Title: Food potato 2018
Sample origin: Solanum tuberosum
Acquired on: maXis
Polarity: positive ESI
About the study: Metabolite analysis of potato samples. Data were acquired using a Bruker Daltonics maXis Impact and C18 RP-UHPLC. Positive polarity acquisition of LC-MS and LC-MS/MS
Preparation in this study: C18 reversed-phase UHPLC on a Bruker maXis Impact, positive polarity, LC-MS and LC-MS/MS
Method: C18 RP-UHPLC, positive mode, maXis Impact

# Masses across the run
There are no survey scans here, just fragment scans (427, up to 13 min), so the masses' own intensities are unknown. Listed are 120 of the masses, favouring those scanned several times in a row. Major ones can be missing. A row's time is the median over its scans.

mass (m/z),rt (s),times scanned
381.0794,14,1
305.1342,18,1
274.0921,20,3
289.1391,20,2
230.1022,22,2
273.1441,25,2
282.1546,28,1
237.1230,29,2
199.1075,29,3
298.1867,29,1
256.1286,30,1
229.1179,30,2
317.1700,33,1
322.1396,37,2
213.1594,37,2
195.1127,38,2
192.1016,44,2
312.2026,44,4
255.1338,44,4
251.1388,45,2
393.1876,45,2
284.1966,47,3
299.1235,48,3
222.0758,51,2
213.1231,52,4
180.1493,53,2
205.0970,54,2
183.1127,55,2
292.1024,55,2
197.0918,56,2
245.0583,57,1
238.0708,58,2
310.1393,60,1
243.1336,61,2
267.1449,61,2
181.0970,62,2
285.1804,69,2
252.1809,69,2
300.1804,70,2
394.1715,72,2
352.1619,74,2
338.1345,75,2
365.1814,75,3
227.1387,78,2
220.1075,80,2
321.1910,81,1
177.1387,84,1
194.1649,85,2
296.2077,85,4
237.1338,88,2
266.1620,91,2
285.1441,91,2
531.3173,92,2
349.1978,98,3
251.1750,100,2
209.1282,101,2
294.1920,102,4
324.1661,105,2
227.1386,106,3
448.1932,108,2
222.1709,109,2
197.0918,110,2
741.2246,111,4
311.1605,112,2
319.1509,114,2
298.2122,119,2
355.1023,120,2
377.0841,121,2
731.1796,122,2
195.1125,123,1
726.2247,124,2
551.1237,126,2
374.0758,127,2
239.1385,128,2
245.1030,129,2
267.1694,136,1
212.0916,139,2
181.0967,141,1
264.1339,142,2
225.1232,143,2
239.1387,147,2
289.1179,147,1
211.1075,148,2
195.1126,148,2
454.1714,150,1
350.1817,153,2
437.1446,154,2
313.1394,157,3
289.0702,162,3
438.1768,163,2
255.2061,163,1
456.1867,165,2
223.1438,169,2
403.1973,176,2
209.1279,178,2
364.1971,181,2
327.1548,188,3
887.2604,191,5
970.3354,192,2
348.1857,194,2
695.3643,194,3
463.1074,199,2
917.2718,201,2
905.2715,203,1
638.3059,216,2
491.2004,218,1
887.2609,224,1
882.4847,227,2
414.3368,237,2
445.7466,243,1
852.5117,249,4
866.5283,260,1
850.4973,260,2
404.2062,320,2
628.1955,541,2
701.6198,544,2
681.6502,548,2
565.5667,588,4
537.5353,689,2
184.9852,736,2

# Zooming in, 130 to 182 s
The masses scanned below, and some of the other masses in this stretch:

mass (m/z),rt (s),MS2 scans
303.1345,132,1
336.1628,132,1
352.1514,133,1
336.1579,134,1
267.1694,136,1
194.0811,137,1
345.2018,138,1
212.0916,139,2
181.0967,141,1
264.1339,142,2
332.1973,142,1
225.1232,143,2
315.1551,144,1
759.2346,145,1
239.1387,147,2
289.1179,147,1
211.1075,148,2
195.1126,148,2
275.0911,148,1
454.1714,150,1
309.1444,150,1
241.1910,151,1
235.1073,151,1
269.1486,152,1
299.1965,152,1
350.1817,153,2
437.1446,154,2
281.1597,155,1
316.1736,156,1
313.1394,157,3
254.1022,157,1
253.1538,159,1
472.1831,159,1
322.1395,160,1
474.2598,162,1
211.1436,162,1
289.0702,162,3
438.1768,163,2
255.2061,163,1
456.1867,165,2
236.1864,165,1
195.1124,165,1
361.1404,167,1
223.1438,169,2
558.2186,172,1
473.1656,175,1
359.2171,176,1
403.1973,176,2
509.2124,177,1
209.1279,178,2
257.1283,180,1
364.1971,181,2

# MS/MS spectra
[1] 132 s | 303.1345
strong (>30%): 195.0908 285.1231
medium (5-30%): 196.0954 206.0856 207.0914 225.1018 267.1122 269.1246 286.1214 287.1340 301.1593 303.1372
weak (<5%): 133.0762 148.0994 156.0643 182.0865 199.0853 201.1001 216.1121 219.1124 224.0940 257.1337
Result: Tentatively Aspergillspin B, OCC(O)C(O)CC(O)c1nccc2c1[nH]c1ccccc12 (C16H18N2O4, [M+H]+). Estimated probability 0.58. Class: Harmala alkaloids.
Annotated peaks:
133.0762 C8H9N2+
195.0908 C13H11N2+
199.0853 C12H11N2O+
201.1001 C12H13N2O+
207.0914 C14H11N2+
219.1124 C12H15N2O2+ loss of C4H4O2
225.1018 C14H13N2O+ loss of C2H6O3
267.1122 C16H15N2O2+ loss of 2 H2O
285.1231 C16H17N2O3+ loss of H2O
Chance of each structure for C16H18N2O4 [M+H]+:
Aspergillspin B, OCC(O)C(O)CC(O)c1nccc2c1[nH]c1ccccc12, p=0.58
not listed, p=0.42

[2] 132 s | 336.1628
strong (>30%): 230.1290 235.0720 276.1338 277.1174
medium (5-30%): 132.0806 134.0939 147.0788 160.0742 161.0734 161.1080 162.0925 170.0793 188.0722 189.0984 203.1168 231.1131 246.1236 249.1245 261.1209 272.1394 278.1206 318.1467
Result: Probably not a sample metabolite as such: calcium adduct ion, CaC17H28O4+. Estimated probability 0.67.

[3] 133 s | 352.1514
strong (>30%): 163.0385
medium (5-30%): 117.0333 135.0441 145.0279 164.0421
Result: Tentative formulas, best first: C16H22N3O6+ 0.12. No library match.

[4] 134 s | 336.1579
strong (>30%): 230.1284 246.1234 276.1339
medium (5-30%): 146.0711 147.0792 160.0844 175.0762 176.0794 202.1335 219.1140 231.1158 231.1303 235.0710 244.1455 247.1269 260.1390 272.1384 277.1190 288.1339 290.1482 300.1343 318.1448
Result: Tentative formulas, best first: C16H22N3O5+ 0.14. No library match.

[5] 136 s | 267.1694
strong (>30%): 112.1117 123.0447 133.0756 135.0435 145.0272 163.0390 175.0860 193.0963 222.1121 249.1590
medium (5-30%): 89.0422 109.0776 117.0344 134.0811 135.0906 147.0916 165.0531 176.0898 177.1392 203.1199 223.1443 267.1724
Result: Neutral losses: H2O to 249.1590, C2H7N to 222.1121. Tentative formulas, best first: C14H23N2O3+ 0.85. Under C14H23N2O3+: assigned ions: 249.1590 C14H21N2O2+, 223.1443 C12H19N2O2+, 222.1121 C12H16NO3+, 193.0963 C10H13N2O2+, 177.1392 C11H17N2+, 165.0531 C9H9O3+, 145.0272 C9H5O2+, 135.0435 C8H7O2+, 133.0756 C8H9N2+, 123.0447 C7H7O2+, 117.0344 C8H5O+, 112.1117 C7H14N+. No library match.

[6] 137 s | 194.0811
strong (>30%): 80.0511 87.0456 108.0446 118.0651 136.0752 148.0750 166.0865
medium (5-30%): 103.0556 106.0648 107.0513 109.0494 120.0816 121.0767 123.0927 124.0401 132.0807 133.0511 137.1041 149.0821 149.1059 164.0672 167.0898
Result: Ion formula C10H12NO3+; adduct and structure open. Estimated probability 0.99.
Annotated peaks:
103.0556 C8H7+ loss of C2H5NO3
106.0648 C7H8N+ loss of C3H4O3
108.0446 C6H6NO+ loss of C4H6O2
118.0651 C8H8N+ loss of C2H4O3
120.0816 C8H10N+ loss of C2H2O3
124.0401 C6H6NO2+ loss of C4H6O
132.0807 C9H10N+ loss of CH2O3
136.0752 C8H10NO+ loss of C2H2O2
148.0750 C9H10NO+ loss of CH2O2
166.0865 C9H12NO2+ loss of CO

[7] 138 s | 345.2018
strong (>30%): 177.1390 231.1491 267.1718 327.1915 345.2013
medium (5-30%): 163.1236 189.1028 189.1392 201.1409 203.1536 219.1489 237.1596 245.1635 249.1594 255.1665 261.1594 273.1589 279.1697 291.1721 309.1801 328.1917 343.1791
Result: Ion C16H29N2O6+, likely [M+H]+ of C16H28N2O6; structure open. Estimated probability 0.98.
Annotated peaks:
163.1236 C10H15N2+
177.1390 C11H17N2+
189.1028 C11H13N2O+
189.1392 C12H17N2+
203.1536 C13H19N2+
219.1489 C13H19N2O+
231.1491 C14H19N2O+
237.1596 C13H21N2O2+
245.1635 C15H21N2O+
249.1594 C14H21N2O2+
261.1594 C15H21N2O2+
267.1718 C14H23N2O3+ loss of C2H6O3
273.1589 C16H21N2O2+
279.1697 C15H23N2O3+
291.1721 C16H23N2O3+ loss of 3 H2O
309.1801 C16H25N2O4+ loss of 2 H2O
327.1915 C16H27N2O5+ loss of H2O
345.2013 precursor

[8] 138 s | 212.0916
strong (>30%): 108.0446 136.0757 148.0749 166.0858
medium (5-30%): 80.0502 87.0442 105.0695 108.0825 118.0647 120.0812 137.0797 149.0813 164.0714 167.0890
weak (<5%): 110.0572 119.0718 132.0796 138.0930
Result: Ion C10H14NO4+, likely [M+H]+ of C10H13NO4; structure open. Estimated probability 0.96.
Annotated peaks:
80.0502 C5H6N+
87.0442 C4H7O2+
105.0695 C8H9+
108.0446 C6H6NO+
118.0647 C8H8N+ loss of C2H6O4
120.0812 C8H10N+ loss of C2H4O4
136.0757 C8H10NO+ loss of C2H4O3
148.0749 C9H10NO+ loss of CH2O2 + H2O
164.0714 C9H10NO2+ loss of CH4O2
166.0858 C9H12NO2+ loss of CH2O2
Chance of each structure for C10H13NO4 [M+H]+:
4-[2-formyl-5-(hydroxymethyl)pyrrol-1-yl]butanoic acid, O=Cc1ccc(CO)n1CCCC(=O)O, p=0.33
2-[2-formyl-5-(hydroxymethyl)pyrrol-1-yl]butanoic acid, CCC(C(=O)O)n1c(C=O)ccc1CO, p=0.04
not listed, p=0.63

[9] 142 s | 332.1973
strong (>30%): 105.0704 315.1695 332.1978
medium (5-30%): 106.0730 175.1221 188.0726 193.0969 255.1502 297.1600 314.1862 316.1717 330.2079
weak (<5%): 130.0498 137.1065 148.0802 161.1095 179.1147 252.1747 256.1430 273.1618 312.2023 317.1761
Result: Ion formula C18H26N3O3+; adduct and structure open. Estimated probability 0.94.
Annotated peaks:
105.0704 C8H9+
175.1221 C11H15N2+
193.0969 C10H13N2O2+
255.1502 C16H19N2O+ loss of C2H7NO2
256.1430 C15H18N3O+ loss of C3H8O2
297.1600 C18H21N2O2+ loss of H2O + NH3
314.1862 C18H24N3O2+ loss of H2O
315.1695 C18H23N2O3+ loss of NH3
332.1978 precursor

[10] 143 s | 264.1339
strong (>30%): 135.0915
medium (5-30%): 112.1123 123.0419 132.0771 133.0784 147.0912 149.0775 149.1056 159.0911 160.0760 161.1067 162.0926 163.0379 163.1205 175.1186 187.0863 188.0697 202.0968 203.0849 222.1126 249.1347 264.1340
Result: Tentative formulas, best first: C13H18N3O3+ 0.56. Top candidate: [M+H]+ of C13H17N3O3. Under C13H18N3O3+: assigned product ions: 222.1126 C12H16NO3+, 202.0968 C11H12N3O+, 188.0697 C11H10NO2+, 187.0863 C11H11N2O+, 163.0379 C9H7O3+, 162.0926 C10H12NO+, 161.1067 C10H13N2+, 160.0760 C10H10NO+, 159.0911 C10H11N2+, 149.1056 C9H13N2+, 132.0771 C4H10N3O2+, 112.1123 C7H14N+. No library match.

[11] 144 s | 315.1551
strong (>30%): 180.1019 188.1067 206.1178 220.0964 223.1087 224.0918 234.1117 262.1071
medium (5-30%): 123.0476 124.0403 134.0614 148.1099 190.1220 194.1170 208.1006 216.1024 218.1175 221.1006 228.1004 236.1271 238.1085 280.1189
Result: Neutral losses: H2O + NH3 to 280.1189, C3H9NO2 to 224.0918. Tentative formulas, best first: C14H23N2O6+ 0.30. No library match.

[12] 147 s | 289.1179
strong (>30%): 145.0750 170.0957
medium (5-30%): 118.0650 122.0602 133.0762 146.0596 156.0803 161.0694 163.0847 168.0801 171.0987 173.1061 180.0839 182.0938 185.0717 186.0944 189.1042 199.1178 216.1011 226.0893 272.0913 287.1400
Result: Ion C15H17N2O4+, likely [M+H]+ of C15H16N2O4; structure open. Estimated probability 0.83.
Annotated peaks:
118.0650 C8H8N+
122.0602 C7H8NO+
133.0762 C8H9N2+
145.0750 C9H9N2+
146.0596 C9H8NO+
156.0803 C11H10N+
161.0694 C9H9N2O+
163.0847 C9H11N2O+
168.0801 C12H10N+
170.0957 C12H12N+
173.1061 C11H13N2+
185.0717 C11H9N2O+
216.1011 C13H14NO2+ loss of C2H3NO2
272.0913 C15H14NO4+ loss of NH3

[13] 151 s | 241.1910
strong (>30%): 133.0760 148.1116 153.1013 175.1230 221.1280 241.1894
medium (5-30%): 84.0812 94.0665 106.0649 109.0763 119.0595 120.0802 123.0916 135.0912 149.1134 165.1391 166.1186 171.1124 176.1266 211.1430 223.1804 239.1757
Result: Ion C13H25N2O2+, likely [M+H]+ of C13H24N2O2; structure open. Estimated probability 0.77.
Annotated peaks:
84.0812 C5H10N+
94.0665 C6H8N+
106.0649 C7H8N+
109.0763 C6H9N2+
119.0595 C7H7N2+
120.0802 C8H10N+
123.0916 C7H11N2+
148.1116 C10H14N+
153.1013 C8H13N2O+ loss of C5H12O
165.1391 C10H17N2+ loss of C3H8O2
171.1124 C8H15N2O2+ loss of C5H10
175.1230 C11H15N2+
211.1430 C11H19N2O2+ loss of C2H6
223.1804 C13H23N2O+ loss of H2O
241.1894 precursor

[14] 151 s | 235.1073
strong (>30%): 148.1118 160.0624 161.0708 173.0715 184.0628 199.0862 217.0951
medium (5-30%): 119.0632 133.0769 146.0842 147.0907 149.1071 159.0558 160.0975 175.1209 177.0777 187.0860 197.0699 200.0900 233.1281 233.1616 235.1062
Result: Ion C12H15N2O3+, likely [M+H]+ of C12H14N2O3; structure open. Estimated probability 0.97.
Annotated peaks:
133.0769 C8H9N2+
148.1118 C10H14N+ loss of C2HNO3
149.1071 C9H13N2+ loss of C3H2O3
159.0558 C9H7N2O+ loss of C3H8O2
161.0708 C9H9N2O+ loss of C3H6O2
173.0715 C10H9N2O+ loss of C2H6O2
187.0860 C11H11N2O+ loss of CH4O2
199.0862 C12H11N2O+ loss of 2 H2O
217.0951 C12H13N2O2+ loss of H2O
235.1062 precursor

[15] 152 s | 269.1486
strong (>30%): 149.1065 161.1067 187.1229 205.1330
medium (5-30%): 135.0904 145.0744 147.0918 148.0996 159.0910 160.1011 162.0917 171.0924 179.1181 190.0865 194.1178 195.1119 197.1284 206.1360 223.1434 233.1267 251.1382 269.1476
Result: Ion C13H21N2O4+, likely [M+H]+ of C13H20N2O4; structure open. Estimated probability 0.94.
Annotated peaks:
145.0744 C9H9N2+
149.1065 C9H13N2+
159.0910 C10H11N2+
161.1067 C10H13N2+
162.0917 C10H12NO+
171.0924 C11H11N2+
179.1181 C10H15N2O+ loss of C3H6O3
187.1229 C12H15N2+
190.0865 C11H12NO2+
194.1178 C11H16NO2+ loss of C2H5NO2
195.1119 C10H15N2O2+ loss of C3H6O2
197.1284 C10H17N2O2+ loss of C3H4O2
205.1330 C12H17N2O+ loss of CH2O2 + H2O
223.1434 C12H19N2O2+ loss of CH2O2
233.1267 C13H17N2O2+ loss of 2 H2O
251.1382 C13H19N2O3+ loss of H2O
269.1476 precursor

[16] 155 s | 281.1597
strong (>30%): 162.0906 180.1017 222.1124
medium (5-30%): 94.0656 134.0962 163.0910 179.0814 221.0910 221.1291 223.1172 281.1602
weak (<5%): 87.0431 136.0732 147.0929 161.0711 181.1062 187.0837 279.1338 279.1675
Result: Formula C13H20N4O3 ([M+H]+), rings plus double bonds: 6. No structure assigned.
Annotated peaks:
94.0656 C6H8N+
134.0962 C9H12N+
161.0711 C9H9N2O+
162.0906 C10H12NO+
179.0814 C9H11N2O2+
180.1017 C10H14NO2+
221.0910 C11H13N2O3+ loss of C2H8N2
221.1291 C12H17N2O2+ loss of CH4N2O
222.1124 C12H16NO3+ loss of CH5N3
281.1602 precursor

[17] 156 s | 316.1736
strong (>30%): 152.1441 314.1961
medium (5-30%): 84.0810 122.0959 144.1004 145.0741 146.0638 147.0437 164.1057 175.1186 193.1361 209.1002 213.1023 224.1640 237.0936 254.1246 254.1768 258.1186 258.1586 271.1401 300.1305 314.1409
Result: Low-mass fragments fit 152.1441 C10H18N+, 84.0810 C5H10N+. Formula: undetermined. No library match.

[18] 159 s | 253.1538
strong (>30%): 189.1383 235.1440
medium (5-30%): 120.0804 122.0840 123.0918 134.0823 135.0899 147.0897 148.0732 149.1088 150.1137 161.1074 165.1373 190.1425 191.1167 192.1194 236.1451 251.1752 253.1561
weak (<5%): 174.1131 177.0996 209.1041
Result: Ion C13H21N2O3+, likely [M+H]+ of C13H20N2O3; structure open. Estimated probability 0.92.
Annotated peaks:
120.0804 C8H10N+
123.0918 C7H11N2+
134.0823 C5H12NO3+
150.1137 C6H16NO3+
161.1074 C10H13N2+ loss of C3H8O3
165.1373 C10H17N2+ loss of C3H4O3
174.1131 C8H16NO3+ loss of C5H5N
189.1383 C12H17N2+ loss of CH2O2 + H2O
191.1167 C11H15N2O+ loss of C2H6O2
235.1440 C13H19N2O2+ loss of H2O
253.1561 precursor

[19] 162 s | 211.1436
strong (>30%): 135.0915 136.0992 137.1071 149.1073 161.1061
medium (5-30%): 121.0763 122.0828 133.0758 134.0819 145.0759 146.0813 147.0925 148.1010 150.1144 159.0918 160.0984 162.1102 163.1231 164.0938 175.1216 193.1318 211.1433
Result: Ion formula C11H19N2O2+; adduct and structure open. Estimated probability 1.00.
Annotated peaks:
121.0763 C7H9N2+ loss of C4H10O2
133.0758 C8H9N2+
137.1071 C8H13N2+ loss of C3H6O2
145.0759 C9H9N2+
149.1073 C9H13N2+ loss of C2H6O2
159.0918 C10H11N2+
161.1061 C10H13N2+
163.1231 C10H15N2+ loss of CH4O2
175.1216 C11H15N2+ loss of 2 H2O
193.1318 C11H17N2O+ loss of H2O
211.1433 precursor

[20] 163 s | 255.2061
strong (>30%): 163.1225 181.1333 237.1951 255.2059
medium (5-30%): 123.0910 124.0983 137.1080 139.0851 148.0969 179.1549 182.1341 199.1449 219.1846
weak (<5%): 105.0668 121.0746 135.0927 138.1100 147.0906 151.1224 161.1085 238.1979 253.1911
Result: Ion formula C14H27N2O2+; adduct and structure open. Estimated probability 0.93.
Annotated peaks:
121.0746 C7H9N2+
123.0910 C7H11N2+
137.1080 C8H13N2+
139.0851 C7H11N2O+
151.1224 C9H15N2+
179.1549 C11H19N2+ loss of C3H8O2
181.1333 C10H17N2O+ loss of C4H10O
199.1449 C10H19N2O2+ loss of C4H8
219.1846 C14H23N2+ loss of 2 H2O
237.1951 C14H25N2O+ loss of H2O
255.2059 precursor

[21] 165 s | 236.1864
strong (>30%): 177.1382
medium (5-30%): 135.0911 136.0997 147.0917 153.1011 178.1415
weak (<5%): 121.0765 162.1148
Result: Ion C12H22N5+, likely [M+H]+ of C12H21N5; structure open. Estimated probability 0.98.
Annotated peaks:
177.1382 C11H17N2+ loss of CH5N3

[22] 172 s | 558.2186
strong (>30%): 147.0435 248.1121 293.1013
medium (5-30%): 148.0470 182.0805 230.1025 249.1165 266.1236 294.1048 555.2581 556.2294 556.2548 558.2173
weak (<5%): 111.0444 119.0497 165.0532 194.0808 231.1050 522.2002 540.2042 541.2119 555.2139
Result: Ion C25H36NO13+, likely [M+H]+ of C25H35NO13; structure open. Estimated probability 0.92.
Annotated peaks:
147.0435 C9H7O2+
182.0805 C9H12NO3+
194.0808 C10H12NO3+
230.1025 C10H16NO5+
248.1121 C10H18NO6+
266.1236 C10H20NO7+
293.1013 C15H17O6+
522.2002 C25H32NO11+ loss of 2 H2O
540.2042 C25H34NO12+ loss of H2O
558.2173 precursor

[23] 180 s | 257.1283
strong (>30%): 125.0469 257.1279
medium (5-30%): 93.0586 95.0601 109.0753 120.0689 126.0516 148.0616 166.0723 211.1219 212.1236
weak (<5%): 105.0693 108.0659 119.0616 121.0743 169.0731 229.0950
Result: Ion formula C15H17N2O2+; adduct and structure open. Estimated probability 0.95.
Annotated peaks:
95.0601 C5H7N2+
109.0753 C6H9N2+
211.1219 C14H15N2+ loss of CH2O2
229.0950 C13H13N2O2+ loss of C2H4
257.1279 precursor

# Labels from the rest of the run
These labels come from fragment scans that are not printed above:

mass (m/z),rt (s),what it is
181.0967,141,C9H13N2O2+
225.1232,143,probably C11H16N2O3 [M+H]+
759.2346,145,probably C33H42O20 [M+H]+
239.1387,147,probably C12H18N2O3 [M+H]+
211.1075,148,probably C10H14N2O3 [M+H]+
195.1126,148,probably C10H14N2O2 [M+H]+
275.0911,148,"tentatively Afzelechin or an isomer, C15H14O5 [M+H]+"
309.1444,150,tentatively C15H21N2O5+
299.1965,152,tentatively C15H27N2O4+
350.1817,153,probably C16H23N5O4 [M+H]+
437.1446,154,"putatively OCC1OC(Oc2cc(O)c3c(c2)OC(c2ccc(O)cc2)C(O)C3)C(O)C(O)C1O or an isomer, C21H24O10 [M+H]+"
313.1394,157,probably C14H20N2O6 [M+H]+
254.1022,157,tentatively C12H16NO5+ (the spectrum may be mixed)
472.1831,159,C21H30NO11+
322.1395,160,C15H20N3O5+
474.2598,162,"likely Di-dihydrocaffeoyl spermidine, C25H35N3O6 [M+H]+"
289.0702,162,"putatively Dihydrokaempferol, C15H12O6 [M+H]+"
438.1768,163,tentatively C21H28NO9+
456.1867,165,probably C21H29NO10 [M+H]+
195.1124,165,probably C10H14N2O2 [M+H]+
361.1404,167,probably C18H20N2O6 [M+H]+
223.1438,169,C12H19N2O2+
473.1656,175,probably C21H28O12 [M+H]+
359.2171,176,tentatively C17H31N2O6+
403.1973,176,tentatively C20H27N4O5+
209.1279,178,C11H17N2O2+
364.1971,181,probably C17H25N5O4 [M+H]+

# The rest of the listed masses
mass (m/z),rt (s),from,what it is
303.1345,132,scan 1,"tentatively Aspergillspin B, C16H18N2O4 [M+H]+"
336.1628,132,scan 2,probably a calcium adduct ion
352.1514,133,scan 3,not assigned
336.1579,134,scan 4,not assigned
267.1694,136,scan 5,not assigned
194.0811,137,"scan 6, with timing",probably [M+H-H2O]+ of the molecule that gives 212.0916 (C10H13NO4)
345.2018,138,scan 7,probably C16H28N2O6 [M+H]+
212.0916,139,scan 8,probably C10H13NO4 [M+H]+
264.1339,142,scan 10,not assigned
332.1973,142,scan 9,C18H26N3O3+
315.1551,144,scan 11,not assigned
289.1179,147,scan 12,probably C15H16N2O4 [M+H]+
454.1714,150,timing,probably [M+NH4]+ of the molecule that gives 437.1446 (C21H24O10)
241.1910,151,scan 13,probably C13H24N2O2 [M+H]+
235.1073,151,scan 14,probably C12H14N2O3 [M+H]+
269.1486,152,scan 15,probably C13H20N2O4 [M+H]+
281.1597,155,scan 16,probably C13H20N4O3 [M+H]+
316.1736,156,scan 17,not assigned
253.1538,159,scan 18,probably C13H20N2O3 [M+H]+
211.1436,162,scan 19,C11H19N2O2+
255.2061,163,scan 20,C14H27N2O2+
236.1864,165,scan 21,probably C12H21N5 [M+H]+
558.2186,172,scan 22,probably C25H35NO13 [M+H]+
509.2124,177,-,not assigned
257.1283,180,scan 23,C15H17N2O2+

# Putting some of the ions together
- At 139 s, 2 masses probably come from one molecule, C10H13NO4: 212.0916 [M+H]+ and 194.0811 [M+H-H2O]+.
- At 154 s, 2 masses probably come from one molecule, putatively OCC1OC(Oc2cc(O)c3c(c2)OC(c2ccc(O)cc2)C(O)C3)C(O)C(O)C1O or an isomer (C21H24O10): 437.1446 [M+H]+ and 454.1714 [M+NH4]+.